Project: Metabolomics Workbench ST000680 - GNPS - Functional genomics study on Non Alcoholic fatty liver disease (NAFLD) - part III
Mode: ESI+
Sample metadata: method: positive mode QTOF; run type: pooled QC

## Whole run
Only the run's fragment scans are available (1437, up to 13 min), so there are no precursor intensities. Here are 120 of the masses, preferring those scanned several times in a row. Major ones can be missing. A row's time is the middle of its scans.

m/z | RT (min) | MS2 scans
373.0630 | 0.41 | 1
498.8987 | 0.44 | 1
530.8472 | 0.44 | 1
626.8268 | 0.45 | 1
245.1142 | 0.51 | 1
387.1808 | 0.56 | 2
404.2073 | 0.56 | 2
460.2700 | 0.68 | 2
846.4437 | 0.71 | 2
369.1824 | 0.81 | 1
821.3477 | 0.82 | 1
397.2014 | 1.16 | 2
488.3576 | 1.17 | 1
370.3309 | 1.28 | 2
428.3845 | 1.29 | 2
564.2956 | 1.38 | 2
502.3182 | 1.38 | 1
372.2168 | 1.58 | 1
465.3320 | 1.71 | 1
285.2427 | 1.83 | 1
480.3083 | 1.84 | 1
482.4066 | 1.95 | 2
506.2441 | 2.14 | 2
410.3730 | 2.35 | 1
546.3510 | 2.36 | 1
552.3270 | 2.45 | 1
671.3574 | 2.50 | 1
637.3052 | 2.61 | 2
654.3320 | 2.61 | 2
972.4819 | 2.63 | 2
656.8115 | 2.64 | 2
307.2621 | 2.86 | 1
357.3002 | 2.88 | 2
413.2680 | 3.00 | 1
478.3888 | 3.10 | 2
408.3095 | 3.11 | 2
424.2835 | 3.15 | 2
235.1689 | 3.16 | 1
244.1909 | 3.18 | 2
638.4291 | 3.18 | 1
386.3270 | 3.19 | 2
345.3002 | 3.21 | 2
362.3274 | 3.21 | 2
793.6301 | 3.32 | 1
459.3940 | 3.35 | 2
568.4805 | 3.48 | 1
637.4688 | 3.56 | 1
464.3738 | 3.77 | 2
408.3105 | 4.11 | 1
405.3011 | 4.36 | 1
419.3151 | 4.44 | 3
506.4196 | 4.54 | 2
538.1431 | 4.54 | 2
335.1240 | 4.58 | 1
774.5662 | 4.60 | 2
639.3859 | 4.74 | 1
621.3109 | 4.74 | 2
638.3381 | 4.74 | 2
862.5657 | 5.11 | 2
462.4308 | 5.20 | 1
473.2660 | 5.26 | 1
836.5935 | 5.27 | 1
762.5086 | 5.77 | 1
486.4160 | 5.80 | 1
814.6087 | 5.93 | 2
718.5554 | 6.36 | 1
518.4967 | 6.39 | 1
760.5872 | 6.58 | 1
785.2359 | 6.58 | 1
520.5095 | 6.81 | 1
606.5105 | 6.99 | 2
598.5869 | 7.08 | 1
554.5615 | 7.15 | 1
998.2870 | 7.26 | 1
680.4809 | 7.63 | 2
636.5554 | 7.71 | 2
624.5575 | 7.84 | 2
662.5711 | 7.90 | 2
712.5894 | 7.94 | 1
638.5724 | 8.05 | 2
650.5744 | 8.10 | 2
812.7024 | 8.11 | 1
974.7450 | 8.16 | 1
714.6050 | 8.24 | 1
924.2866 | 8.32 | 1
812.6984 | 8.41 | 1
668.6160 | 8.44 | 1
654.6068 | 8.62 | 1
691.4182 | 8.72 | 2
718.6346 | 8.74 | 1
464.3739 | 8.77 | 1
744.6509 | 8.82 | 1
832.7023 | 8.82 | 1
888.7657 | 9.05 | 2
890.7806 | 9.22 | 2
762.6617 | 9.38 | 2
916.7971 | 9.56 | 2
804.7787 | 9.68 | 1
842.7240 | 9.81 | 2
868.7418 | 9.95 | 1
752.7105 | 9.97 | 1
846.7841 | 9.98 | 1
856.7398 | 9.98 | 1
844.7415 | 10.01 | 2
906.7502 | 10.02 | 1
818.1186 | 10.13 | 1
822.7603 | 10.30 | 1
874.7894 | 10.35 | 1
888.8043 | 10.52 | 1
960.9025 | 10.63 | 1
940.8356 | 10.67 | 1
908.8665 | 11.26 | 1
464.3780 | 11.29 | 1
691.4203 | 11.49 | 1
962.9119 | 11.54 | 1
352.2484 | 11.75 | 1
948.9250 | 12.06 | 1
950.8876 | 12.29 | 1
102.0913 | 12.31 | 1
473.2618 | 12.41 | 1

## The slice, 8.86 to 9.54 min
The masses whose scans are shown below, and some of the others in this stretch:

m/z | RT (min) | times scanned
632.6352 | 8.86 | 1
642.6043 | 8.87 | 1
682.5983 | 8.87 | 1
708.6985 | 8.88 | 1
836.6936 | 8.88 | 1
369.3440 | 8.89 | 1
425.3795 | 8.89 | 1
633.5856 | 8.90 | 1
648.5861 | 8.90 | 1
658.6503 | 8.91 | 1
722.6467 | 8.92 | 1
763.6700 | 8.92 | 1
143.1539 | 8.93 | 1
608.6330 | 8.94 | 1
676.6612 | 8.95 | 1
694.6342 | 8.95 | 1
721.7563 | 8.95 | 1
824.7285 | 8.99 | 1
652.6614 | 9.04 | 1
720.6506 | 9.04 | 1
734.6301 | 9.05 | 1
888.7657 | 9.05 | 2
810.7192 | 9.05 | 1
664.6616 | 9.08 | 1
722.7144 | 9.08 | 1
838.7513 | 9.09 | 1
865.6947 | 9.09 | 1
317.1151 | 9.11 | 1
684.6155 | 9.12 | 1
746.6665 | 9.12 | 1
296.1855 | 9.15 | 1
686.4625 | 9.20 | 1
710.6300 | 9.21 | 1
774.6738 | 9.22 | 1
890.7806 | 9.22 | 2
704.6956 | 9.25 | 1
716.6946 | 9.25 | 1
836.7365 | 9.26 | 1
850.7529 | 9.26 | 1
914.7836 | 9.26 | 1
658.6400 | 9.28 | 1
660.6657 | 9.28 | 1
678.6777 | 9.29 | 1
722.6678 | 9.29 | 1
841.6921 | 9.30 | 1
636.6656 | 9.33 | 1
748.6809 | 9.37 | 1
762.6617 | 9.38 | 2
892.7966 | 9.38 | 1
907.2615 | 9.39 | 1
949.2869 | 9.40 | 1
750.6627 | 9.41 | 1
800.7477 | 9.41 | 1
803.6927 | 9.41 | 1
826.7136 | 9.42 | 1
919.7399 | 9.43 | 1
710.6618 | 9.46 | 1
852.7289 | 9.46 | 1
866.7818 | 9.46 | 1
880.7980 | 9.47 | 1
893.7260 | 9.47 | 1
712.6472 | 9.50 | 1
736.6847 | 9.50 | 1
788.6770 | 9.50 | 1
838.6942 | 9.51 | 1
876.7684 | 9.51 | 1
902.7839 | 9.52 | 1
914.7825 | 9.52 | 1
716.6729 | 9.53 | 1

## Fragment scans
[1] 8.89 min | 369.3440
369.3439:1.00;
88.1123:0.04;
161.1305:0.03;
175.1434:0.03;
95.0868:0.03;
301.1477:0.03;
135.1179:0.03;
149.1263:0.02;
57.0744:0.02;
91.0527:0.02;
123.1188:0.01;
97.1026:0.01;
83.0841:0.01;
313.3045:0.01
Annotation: By mass alone: 135.1179 C10H15+, 88.1123 C5H14N+.

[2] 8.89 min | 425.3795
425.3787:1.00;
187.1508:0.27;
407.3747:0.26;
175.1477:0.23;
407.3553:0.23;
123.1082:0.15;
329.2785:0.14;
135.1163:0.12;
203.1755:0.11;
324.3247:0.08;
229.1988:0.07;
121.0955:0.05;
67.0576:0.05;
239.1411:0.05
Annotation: Ion formula C30H49O+; adduct and structure open. A better scan would help confirm this.

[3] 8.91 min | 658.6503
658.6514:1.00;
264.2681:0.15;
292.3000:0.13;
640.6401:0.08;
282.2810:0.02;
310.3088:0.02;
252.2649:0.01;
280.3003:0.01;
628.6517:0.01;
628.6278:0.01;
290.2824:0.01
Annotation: Ion formula C44H84NO2+; adduct and structure open. Likely class: Sphingolipids.
Peak assignments:
264.2681 = C18H34N+
280.3003 = C19H38N+
282.2810 = C18H36NO+
290.2824 = C20H36N+
292.3000 = C20H38N+
310.3088 = C20H40NO+
640.6401 = C44H82NO+ loss of H2O
658.6514 = C44H84NO2+ (precursor)

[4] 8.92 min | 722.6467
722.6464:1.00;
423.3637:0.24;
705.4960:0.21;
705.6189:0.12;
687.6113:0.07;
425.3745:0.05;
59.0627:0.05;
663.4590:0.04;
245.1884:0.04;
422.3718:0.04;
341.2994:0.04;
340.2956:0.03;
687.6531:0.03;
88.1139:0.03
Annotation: Precursor loses NH3 to 705.6189, H2O + NH3 to 687.6113.

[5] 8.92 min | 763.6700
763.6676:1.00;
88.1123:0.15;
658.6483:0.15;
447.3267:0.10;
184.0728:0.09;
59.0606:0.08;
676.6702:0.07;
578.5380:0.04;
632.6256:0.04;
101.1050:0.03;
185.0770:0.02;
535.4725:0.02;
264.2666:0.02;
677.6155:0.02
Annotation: By mass alone: 88.1123 C5H14N+, 59.0606 C2H7N2+.

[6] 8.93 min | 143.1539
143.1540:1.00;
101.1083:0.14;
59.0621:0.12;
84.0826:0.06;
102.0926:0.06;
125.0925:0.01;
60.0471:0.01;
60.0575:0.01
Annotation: Ion C8H19N2+, likely [M+H]+ of C8H18N2; structure open.

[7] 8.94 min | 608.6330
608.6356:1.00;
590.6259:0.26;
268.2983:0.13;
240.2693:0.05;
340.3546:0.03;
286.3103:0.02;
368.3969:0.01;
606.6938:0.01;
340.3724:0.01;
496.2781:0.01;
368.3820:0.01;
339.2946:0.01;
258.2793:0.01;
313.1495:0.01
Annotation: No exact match. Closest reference: Cer 40:0;O2 ([M+H]+ 624.6289), shifted by -15.9949 (-O). Formula C40H81NO2, [M+H]+. Most simply one oxygen fewer (a deoxy form), position undetermined. The link is tentative.
Peak assignments:
240.2693 = C16H34N+
258.2793 = C16H36NO+
268.2983 = C18H38N+
286.3103 = C18H40NO+
590.6259 = C40H80NO+ loss of H2O
608.6356 = C40H82NO2+ (precursor)

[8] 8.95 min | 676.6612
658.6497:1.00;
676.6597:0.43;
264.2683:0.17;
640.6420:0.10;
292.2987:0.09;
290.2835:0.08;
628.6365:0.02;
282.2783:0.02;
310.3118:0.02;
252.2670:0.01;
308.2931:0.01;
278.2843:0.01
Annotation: Tentatively the lipid Cer 44:2;O2 (C44H85NO3, [M+H]+).
Peak assignments:
264.2683 = C18H34N+
290.2835 = C20H36N+
292.2987 = C20H38N+
640.6420 = C44H82NO+ loss of 2 H2O
658.6497 = C44H84NO2+ loss of H2O
676.6597 = C44H86NO3+ (precursor)

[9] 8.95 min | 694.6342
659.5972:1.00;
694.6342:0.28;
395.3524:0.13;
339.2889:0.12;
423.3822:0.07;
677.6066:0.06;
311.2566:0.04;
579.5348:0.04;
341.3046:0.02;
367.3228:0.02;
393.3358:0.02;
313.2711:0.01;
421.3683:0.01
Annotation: Ion C43H84NO5+, likely [M+NH4]+ of C43H80O5; structure open. Likely class: Glycerolipids.
Peak assignments:
311.2566 = C19H35O3+
339.2889 = C21H39O3+
395.3524 = C25H47O3+
423.3822 = C27H51O3+
579.5348 = C37H71O4+ loss of C6H13NO
659.5972 = C43H79O4+ loss of H2O + NH3
677.6066 = C43H81O5+ loss of NH3
694.6342 = C43H84NO5+ (precursor)

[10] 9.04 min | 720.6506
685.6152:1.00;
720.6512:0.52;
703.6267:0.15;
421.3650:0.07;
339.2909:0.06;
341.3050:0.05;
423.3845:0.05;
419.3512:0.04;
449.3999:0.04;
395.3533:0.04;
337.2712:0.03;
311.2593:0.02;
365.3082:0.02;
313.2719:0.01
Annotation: Tentative composition C45H86NO5+.
Peak assignments:
339.2909 = C21H39O3+
341.3050 = C21H41O3+
419.3512 = C27H47O3+
421.3650 = C27H49O3+
423.3845 = C27H51O3+
449.3999 = C29H53O3+
685.6152 = C45H81O4+ loss of H2O + NH3
703.6267 = C45H83O5+ loss of NH3
720.6512 = C45H86NO5+ (precursor)

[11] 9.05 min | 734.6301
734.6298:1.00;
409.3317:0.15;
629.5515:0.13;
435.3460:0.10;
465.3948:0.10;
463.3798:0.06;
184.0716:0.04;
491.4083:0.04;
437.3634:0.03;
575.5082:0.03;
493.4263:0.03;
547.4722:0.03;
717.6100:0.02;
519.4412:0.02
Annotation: Ion formula C45H84NO6+; adduct and structure open. Likely class: Glycerolipids.
Peak assignments:
409.3317 = C25H45O4+
435.3460 = C27H47O4+
437.3634 = C27H49O4+
463.3798 = C29H51O4+
465.3948 = C29H53O4+
491.4083 = C31H55O4+
493.4263 = C31H57O4+
519.4412 = C33H59O4+
547.4722 = C35H63O4+ loss of C10H21NO2
629.5515 = C41H73O4+ loss of C4H11NO2
734.6298 = C45H84NO6+ (precursor)

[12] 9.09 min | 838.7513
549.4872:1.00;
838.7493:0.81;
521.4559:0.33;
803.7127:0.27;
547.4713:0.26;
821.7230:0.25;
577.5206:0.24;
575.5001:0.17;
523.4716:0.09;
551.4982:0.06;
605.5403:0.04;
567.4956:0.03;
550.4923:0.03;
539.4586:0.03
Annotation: Ion C51H100NO7+, likely [M+NH4]+ of C51H96O7; structure open. Likely class: Glycerolipids.
Peak assignments:
521.4559 = C33H61O4+
523.4716 = C33H63O4+
549.4872 = C35H65O4+
577.5206 = C37H69O4+
803.7127 = C51H95O6+ loss of H2O + NH3
821.7230 = C51H97O7+ loss of NH3
838.7493 = C51H100NO7+ (precursor)

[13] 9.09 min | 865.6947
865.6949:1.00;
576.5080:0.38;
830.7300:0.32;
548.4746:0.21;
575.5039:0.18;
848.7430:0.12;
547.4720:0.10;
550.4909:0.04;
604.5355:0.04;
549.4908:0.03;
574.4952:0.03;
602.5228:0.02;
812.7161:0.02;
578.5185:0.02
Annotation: Appears at about the same time as scan 12, and the two masses fit one molecule, C51H96O7, as [M+NH4]+ there and [M+2Na-H]+ here. Going by this scan only: Tentative composition C53H94NaO7+.
Peak assignments:
549.4908 = C35H65O4+
865.6949 = C53H94NaO7+ (precursor)

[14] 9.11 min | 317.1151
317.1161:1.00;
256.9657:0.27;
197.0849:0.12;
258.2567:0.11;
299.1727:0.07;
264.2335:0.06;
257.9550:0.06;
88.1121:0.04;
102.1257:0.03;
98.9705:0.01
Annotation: Ion formula C16H22KO4+; adduct and structure open. This ion alone may not settle the call.

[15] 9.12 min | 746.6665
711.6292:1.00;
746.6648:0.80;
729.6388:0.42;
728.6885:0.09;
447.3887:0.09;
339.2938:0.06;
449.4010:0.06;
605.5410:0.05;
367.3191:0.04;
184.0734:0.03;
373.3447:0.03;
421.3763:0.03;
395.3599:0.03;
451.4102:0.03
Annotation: Ion C47H88NO5+, likely [M+NH4]+ of C47H84O5; structure open. Likely class: Glycerolipids.
Peak assignments:
449.4010 = C29H53O3+
711.6292 = C47H83O4+ loss of H2O + NH3
729.6388 = C47H85O5+ loss of NH3
746.6648 = C47H88NO5+ (precursor)

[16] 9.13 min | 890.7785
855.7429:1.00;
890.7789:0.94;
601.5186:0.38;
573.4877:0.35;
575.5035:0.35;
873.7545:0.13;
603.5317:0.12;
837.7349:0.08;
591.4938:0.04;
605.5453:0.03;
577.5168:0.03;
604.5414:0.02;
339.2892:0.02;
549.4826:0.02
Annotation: Tentative composition C55H104NO7+.
Peak assignments:
573.4877 = C37H65O4+
575.5035 = C37H67O4+
601.5186 = C39H69O4+
603.5317 = C39H71O4+
837.7349 = C55H97O5+ loss of 2 H2O + NH3
855.7429 = C55H99O6+ loss of H2O + NH3
873.7545 = C55H101O7+ loss of NH3
890.7789 = C55H104NO7+ (precursor)

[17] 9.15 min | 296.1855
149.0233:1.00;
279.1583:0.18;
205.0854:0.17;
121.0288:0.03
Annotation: [M+NH4]+ of C16H22O4; probably Dibutyl phthalate, CCCCOC(=O)c1ccccc1C(=O)OCCCC or a near isomer. Likely class: Benzene and substituted derivatives.
Ranked candidates for C16H22O4 [M+NH4]+:
45% Dibutyl phthalate, CCCCOC(=O)c1ccccc1C(=O)OCCCC
3% Diisobutyl phthalate, CC(C)COC(=O)c1ccccc1C(=O)OCC(C)C
52% something else
Peak assignments:
149.0233 = C8H5O3+
279.1583 = C16H23O4+ loss of NH3

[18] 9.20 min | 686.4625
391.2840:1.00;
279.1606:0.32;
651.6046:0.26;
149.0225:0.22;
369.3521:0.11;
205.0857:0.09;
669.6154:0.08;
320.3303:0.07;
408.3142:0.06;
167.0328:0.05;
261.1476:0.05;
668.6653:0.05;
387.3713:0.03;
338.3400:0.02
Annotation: Tentative composition C40H64NO8+. This ion alone may not settle the call.
Peak assignments:
149.0225 = C8H5O3+
167.0328 = C8H7O4+
205.0857 = C12H13O3+
261.1476 = C16H21O3+
279.1606 = C16H23O4+
320.3303 = C22H42N+
369.3521 = C27H45+
391.2840 = C24H39O4+

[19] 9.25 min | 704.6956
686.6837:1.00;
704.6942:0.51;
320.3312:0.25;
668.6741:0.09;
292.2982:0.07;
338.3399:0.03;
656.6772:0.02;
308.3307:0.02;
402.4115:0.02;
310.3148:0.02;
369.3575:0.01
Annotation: Ion C46H90NO3+, likely [M+H]+ of C46H89NO3; structure open. Likely class: Sphingolipids.
Peak assignments:
292.2982 = C20H38N+
320.3312 = C22H42N+
668.6741 = C46H86NO+ loss of 2 H2O
686.6837 = C46H88NO2+ loss of H2O
704.6942 = C46H90NO3+ (precursor)

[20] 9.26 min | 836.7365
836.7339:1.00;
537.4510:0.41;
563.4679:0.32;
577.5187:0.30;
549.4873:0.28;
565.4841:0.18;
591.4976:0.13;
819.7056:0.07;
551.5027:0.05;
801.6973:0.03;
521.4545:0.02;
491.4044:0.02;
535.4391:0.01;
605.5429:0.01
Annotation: Ion C51H98NO7+, likely [M+NH4]+ of C51H94O7; structure open. Likely class: Glycerolipids.
Peak assignments:
521.4545 = C33H61O4+
537.4510 = C33H61O5+
549.4873 = C35H65O4+
551.5027 = C35H67O4+
563.4679 = C35H63O5+
565.4841 = C35H65O5+
577.5187 = C37H69O4+
591.4976 = C37H67O5+
801.6973 = C51H93O6+ loss of H2O + NH3
819.7056 = C51H95O7+ loss of NH3
836.7339 = C51H98NO7+ (precursor)

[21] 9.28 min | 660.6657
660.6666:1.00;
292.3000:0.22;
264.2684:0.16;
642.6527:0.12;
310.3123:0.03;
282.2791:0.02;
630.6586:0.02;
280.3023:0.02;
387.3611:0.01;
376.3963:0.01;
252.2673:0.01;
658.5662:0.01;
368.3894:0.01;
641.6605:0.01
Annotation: Ion formula C44H86NO2+; adduct and structure open. Likely class: Sphingolipids.
Peak assignments:
252.2673 = C17H34N+
264.2684 = C18H34N+
282.2791 = C18H36NO+
292.3000 = C20H38N+
310.3123 = C20H40NO+
376.3963 = C26H50N+
630.6586 = C43H84NO+ loss of CH2O
642.6527 = C44H84NO+ loss of H2O
660.6666 = C44H86NO2+ (precursor)

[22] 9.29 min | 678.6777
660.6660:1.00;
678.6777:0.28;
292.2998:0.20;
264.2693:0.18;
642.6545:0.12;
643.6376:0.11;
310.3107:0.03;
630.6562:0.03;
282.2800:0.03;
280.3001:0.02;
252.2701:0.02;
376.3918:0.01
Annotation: Tentatively the lipid Cer 44:1;O2 (C44H87NO3, [M+H]+).
Peak assignments:
264.2693 = C18H34N+
292.2998 = C20H38N+
642.6545 = C44H84NO+ loss of 2 H2O
643.6376 = C44H83O2+ loss of H2O + NH3
660.6660 = C44H86NO2+ loss of H2O
678.6777 = C44H88NO3+ (precursor)

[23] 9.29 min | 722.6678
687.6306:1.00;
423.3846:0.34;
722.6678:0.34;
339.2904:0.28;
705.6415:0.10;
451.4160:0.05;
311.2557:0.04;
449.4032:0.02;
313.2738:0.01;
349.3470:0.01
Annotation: diacylglycerol; DG 18:1_24:1; C45H84O5; [M+NH4]+.
Peak assignments:
339.2904 = C21H39O3+
423.3846 = C27H51O3+
451.4160 = C29H55O3+
687.6306 = C45H83O4+ loss of H2O + NH3
705.6415 = C45H85O5+ loss of NH3
722.6678 = C45H88NO5+ (precursor)

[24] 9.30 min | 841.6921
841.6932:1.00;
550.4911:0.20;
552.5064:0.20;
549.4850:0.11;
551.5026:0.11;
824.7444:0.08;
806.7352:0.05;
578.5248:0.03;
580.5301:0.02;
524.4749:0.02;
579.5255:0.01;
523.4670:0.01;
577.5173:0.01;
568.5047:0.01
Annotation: Appears at about the same time as scan 20, and together they fit one molecule, C51H94O7, as [M+NH4]+ there and [M+Na]+ here. That would make the ion C51H94NaO7+.
Peak assignments:
523.4670 = C31H64NaO4+
841.6932 = C51H94NaO7+ (precursor)

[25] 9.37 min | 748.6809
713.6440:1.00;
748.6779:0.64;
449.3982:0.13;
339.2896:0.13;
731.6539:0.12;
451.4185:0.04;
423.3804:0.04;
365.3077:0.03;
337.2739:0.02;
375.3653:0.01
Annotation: Ion C47H90NO5+, likely [M+NH4]+ of C47H86O5; structure open. Likely class: Glycerolipids.
Peak assignments:
339.2896 = C21H39O3+
449.3982 = C29H53O3+
713.6440 = C47H85O4+ loss of H2O + NH3
731.6539 = C47H87O5+ loss of NH3
748.6779 = C47H90NO5+ (precursor)

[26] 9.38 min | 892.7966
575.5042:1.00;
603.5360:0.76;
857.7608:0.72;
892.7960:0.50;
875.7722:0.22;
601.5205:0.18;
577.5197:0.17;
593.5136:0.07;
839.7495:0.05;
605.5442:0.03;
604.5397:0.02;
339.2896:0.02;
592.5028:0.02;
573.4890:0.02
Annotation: Ion C55H106NO7+, likely [M+NH4]+ of C55H102O7; structure open. Likely class: Glycerolipids.
Peak assignments:
575.5042 = C37H67O4+
577.5197 = C37H69O4+
593.5136 = C37H69O5+
603.5360 = C39H71O4+
839.7495 = C55H99O5+ loss of 2 H2O + NH3
857.7608 = C55H101O6+ loss of H2O + NH3
875.7722 = C55H103O7+ loss of NH3
892.7960 = C55H106NO7+ (precursor)

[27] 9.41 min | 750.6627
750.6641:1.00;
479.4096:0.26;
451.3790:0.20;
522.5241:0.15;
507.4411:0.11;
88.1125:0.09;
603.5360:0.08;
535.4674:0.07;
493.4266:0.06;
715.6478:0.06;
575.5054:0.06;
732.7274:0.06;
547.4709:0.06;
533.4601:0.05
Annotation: Ion formula C46H88NO6+; adduct and structure open. Likely class: Glycerolipids.
Peak assignments:
451.3790 = C28H51O4+
479.4096 = C30H55O4+
493.4266 = C31H57O4+
507.4411 = C32H59O4+
522.5241 = C34H68NO2+
533.4601 = C34H61O4+
547.4709 = C35H63O4+
575.5054 = C37H67O4+ loss of C9H21NO2
603.5360 = C39H71O4+ loss of C7H17NO2
715.6478 = C46H85NO4+•
750.6641 = C46H88NO6+ (precursor)

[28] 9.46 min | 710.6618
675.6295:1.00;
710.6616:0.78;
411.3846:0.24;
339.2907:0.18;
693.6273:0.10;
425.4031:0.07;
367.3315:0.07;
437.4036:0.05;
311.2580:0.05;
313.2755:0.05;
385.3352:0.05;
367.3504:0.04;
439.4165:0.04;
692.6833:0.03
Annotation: Ion C44H88NO5+, likely [M+NH4]+ of C44H84O5; structure open. Likely class: Glycerolipids.
Peak assignments:
311.2580 = C19H35O3+
313.2755 = C19H37O3+
339.2907 = C21H39O3+
411.3846 = C26H51O3+
439.4165 = C28H55O3+
675.6295 = C44H83O4+ loss of H2O + NH3
710.6616 = C44H88NO5+ (precursor)

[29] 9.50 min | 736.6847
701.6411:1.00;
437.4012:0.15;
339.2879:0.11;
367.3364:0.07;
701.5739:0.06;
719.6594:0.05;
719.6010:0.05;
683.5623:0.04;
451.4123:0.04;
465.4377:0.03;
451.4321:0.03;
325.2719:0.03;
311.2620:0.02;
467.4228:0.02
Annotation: Ion C46H90NO5+, likely [M+NH4]+ of C46H86O5; structure open. Likely class: Glycerolipids.
Peak assignments:
339.2879 = C21H39O3+
367.3364 = C27H43+
437.4012 = C28H53O3+
451.4123 = C29H55O3+
701.6411 = C46H85O4+ loss of H2O + NH3
719.6594 = C46H87O5+ loss of NH3

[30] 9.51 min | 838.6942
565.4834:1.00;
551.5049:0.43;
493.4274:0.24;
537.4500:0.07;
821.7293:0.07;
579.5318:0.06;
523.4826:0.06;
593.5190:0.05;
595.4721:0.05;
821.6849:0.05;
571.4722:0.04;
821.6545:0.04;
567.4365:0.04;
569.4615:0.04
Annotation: triacylglycerol; TG 50:7; C53H88O6; [M+NH4]+.
Peak assignments:
493.4274 = C31H57O4+
537.4500 = C33H61O5+
551.5049 = C35H67O4+
565.4834 = C35H65O5+
571.4722 = C37H63O4+
579.5318 = C37H71O4+
595.4721 = C39H63O4+

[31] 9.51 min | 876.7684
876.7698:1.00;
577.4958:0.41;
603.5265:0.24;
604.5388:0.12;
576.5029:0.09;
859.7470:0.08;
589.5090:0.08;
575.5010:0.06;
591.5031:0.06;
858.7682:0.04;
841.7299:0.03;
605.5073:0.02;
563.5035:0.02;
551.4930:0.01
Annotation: Tentative composition C54H102NO7+. A better scan would help confirm this.

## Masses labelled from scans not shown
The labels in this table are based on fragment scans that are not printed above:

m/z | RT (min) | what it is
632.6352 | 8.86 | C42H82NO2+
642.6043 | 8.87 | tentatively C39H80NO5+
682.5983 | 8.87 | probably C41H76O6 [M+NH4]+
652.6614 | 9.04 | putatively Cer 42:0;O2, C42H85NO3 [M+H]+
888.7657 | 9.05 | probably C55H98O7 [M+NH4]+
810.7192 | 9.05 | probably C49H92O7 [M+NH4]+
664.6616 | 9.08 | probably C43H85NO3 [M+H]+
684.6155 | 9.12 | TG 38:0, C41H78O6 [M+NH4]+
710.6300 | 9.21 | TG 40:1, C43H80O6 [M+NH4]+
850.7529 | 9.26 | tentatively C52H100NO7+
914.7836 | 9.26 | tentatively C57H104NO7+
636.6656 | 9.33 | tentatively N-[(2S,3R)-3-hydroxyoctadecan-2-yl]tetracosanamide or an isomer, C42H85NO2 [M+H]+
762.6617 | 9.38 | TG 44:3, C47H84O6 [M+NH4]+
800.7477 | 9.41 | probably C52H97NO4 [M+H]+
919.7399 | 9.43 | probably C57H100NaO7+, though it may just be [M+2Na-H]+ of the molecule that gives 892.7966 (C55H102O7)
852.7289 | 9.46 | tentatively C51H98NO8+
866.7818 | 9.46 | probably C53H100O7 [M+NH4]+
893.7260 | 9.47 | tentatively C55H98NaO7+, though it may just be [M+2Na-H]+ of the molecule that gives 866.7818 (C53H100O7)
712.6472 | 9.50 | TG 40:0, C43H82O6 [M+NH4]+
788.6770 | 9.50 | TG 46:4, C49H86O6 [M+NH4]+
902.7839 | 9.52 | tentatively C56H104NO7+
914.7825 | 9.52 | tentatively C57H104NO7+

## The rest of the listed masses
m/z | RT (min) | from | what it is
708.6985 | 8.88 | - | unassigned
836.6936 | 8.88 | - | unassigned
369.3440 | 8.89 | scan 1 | unassigned
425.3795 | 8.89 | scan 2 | probably C30H49O+
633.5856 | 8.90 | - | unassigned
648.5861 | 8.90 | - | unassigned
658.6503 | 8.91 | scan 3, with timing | probably [M+H-H2O]+ of the molecule that gives 676.6612 (tentatively Cer 44:2;O2)
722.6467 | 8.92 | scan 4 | unassigned
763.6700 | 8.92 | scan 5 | unassigned
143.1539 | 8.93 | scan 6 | probably C8H18N2 [M+H]+
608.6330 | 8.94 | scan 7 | probably C40H81NO2 [M+H]+
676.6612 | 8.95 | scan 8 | tentatively Cer 44:2;O2, C44H85NO3 [M+H]+
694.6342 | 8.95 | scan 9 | probably C43H80O5 [M+NH4]+
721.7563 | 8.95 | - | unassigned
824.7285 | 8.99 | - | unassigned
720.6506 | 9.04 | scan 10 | tentatively C45H86NO5+
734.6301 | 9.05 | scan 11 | C45H84NO6+
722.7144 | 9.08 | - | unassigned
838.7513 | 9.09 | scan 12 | probably C51H96O7 [M+NH4]+
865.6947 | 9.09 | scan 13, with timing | tentatively C53H94NaO7+, though it may just be [M+2Na-H]+ of the molecule that gives 838.7513 (C51H96O7)
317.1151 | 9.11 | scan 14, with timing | probably [M+K]+ of the molecule that gives 296.1855 (likely Dibutyl phthalate or an isomer), usually a lab contaminant
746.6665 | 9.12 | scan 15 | probably C47H84O5 [M+NH4]+
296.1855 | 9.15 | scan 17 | likely Dibutyl phthalate or an isomer, C16H22O4 [M+NH4]+, usually a lab contaminant
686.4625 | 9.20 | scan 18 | tentatively C40H64NO8+
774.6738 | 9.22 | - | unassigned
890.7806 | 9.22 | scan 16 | tentatively C55H104NO7+
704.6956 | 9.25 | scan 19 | probably C46H89NO3 [M+H]+
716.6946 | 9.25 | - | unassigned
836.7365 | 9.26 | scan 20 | probably C51H94O7 [M+NH4]+
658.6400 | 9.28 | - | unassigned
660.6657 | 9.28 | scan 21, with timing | probably [M+H-H2O]+ of the molecule that gives 678.6777 (tentatively Cer 44:1;O2)
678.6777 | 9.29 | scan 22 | tentatively Cer 44:1;O2, C44H87NO3 [M+H]+
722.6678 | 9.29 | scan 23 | DG 18:1_24:1, C45H84O5 [M+NH4]+
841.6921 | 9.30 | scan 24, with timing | probably [M+Na]+ of the molecule that gives 836.7365 (C51H94O7)
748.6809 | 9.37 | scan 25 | probably C47H86O5 [M+NH4]+
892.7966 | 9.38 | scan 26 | probably C55H102O7 [M+NH4]+
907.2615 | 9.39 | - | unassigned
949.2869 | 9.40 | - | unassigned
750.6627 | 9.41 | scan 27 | C46H88NO6+
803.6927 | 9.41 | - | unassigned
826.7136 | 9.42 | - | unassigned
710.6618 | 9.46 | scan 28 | probably C44H84O5 [M+NH4]+
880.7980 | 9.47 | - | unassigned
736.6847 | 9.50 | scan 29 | probably C46H86O5 [M+NH4]+
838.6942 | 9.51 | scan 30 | TG 50:7, C53H88O6 [M+NH4]+
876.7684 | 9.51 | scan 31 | tentatively C54H102NO7+
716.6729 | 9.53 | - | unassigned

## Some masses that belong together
- At 8.95 min, 2 masses probably come from one molecule, tentatively Cer 44:2;O2 (C44H85NO3): 676.6612 [M+H]+ and 658.6503 [M+H-H2O]+.
- At 9.15 min, 2 masses probably come from one molecule, likely Dibutyl phthalate or an isomer (C16H22O4), usually a lab contaminant: 296.1855 [M+NH4]+ and 317.1151 [M+K]+.
- At 9.26 min, 2 masses probably come from one molecule, C51H94O7: 836.7365 [M+NH4]+ and 841.6921 [M+Na]+.
- At 9.29 min, 2 masses probably come from one molecule, tentatively Cer 44:1;O2 (C44H87NO3): 678.6777 [M+H]+ and 660.6657 [M+H-H2O]+.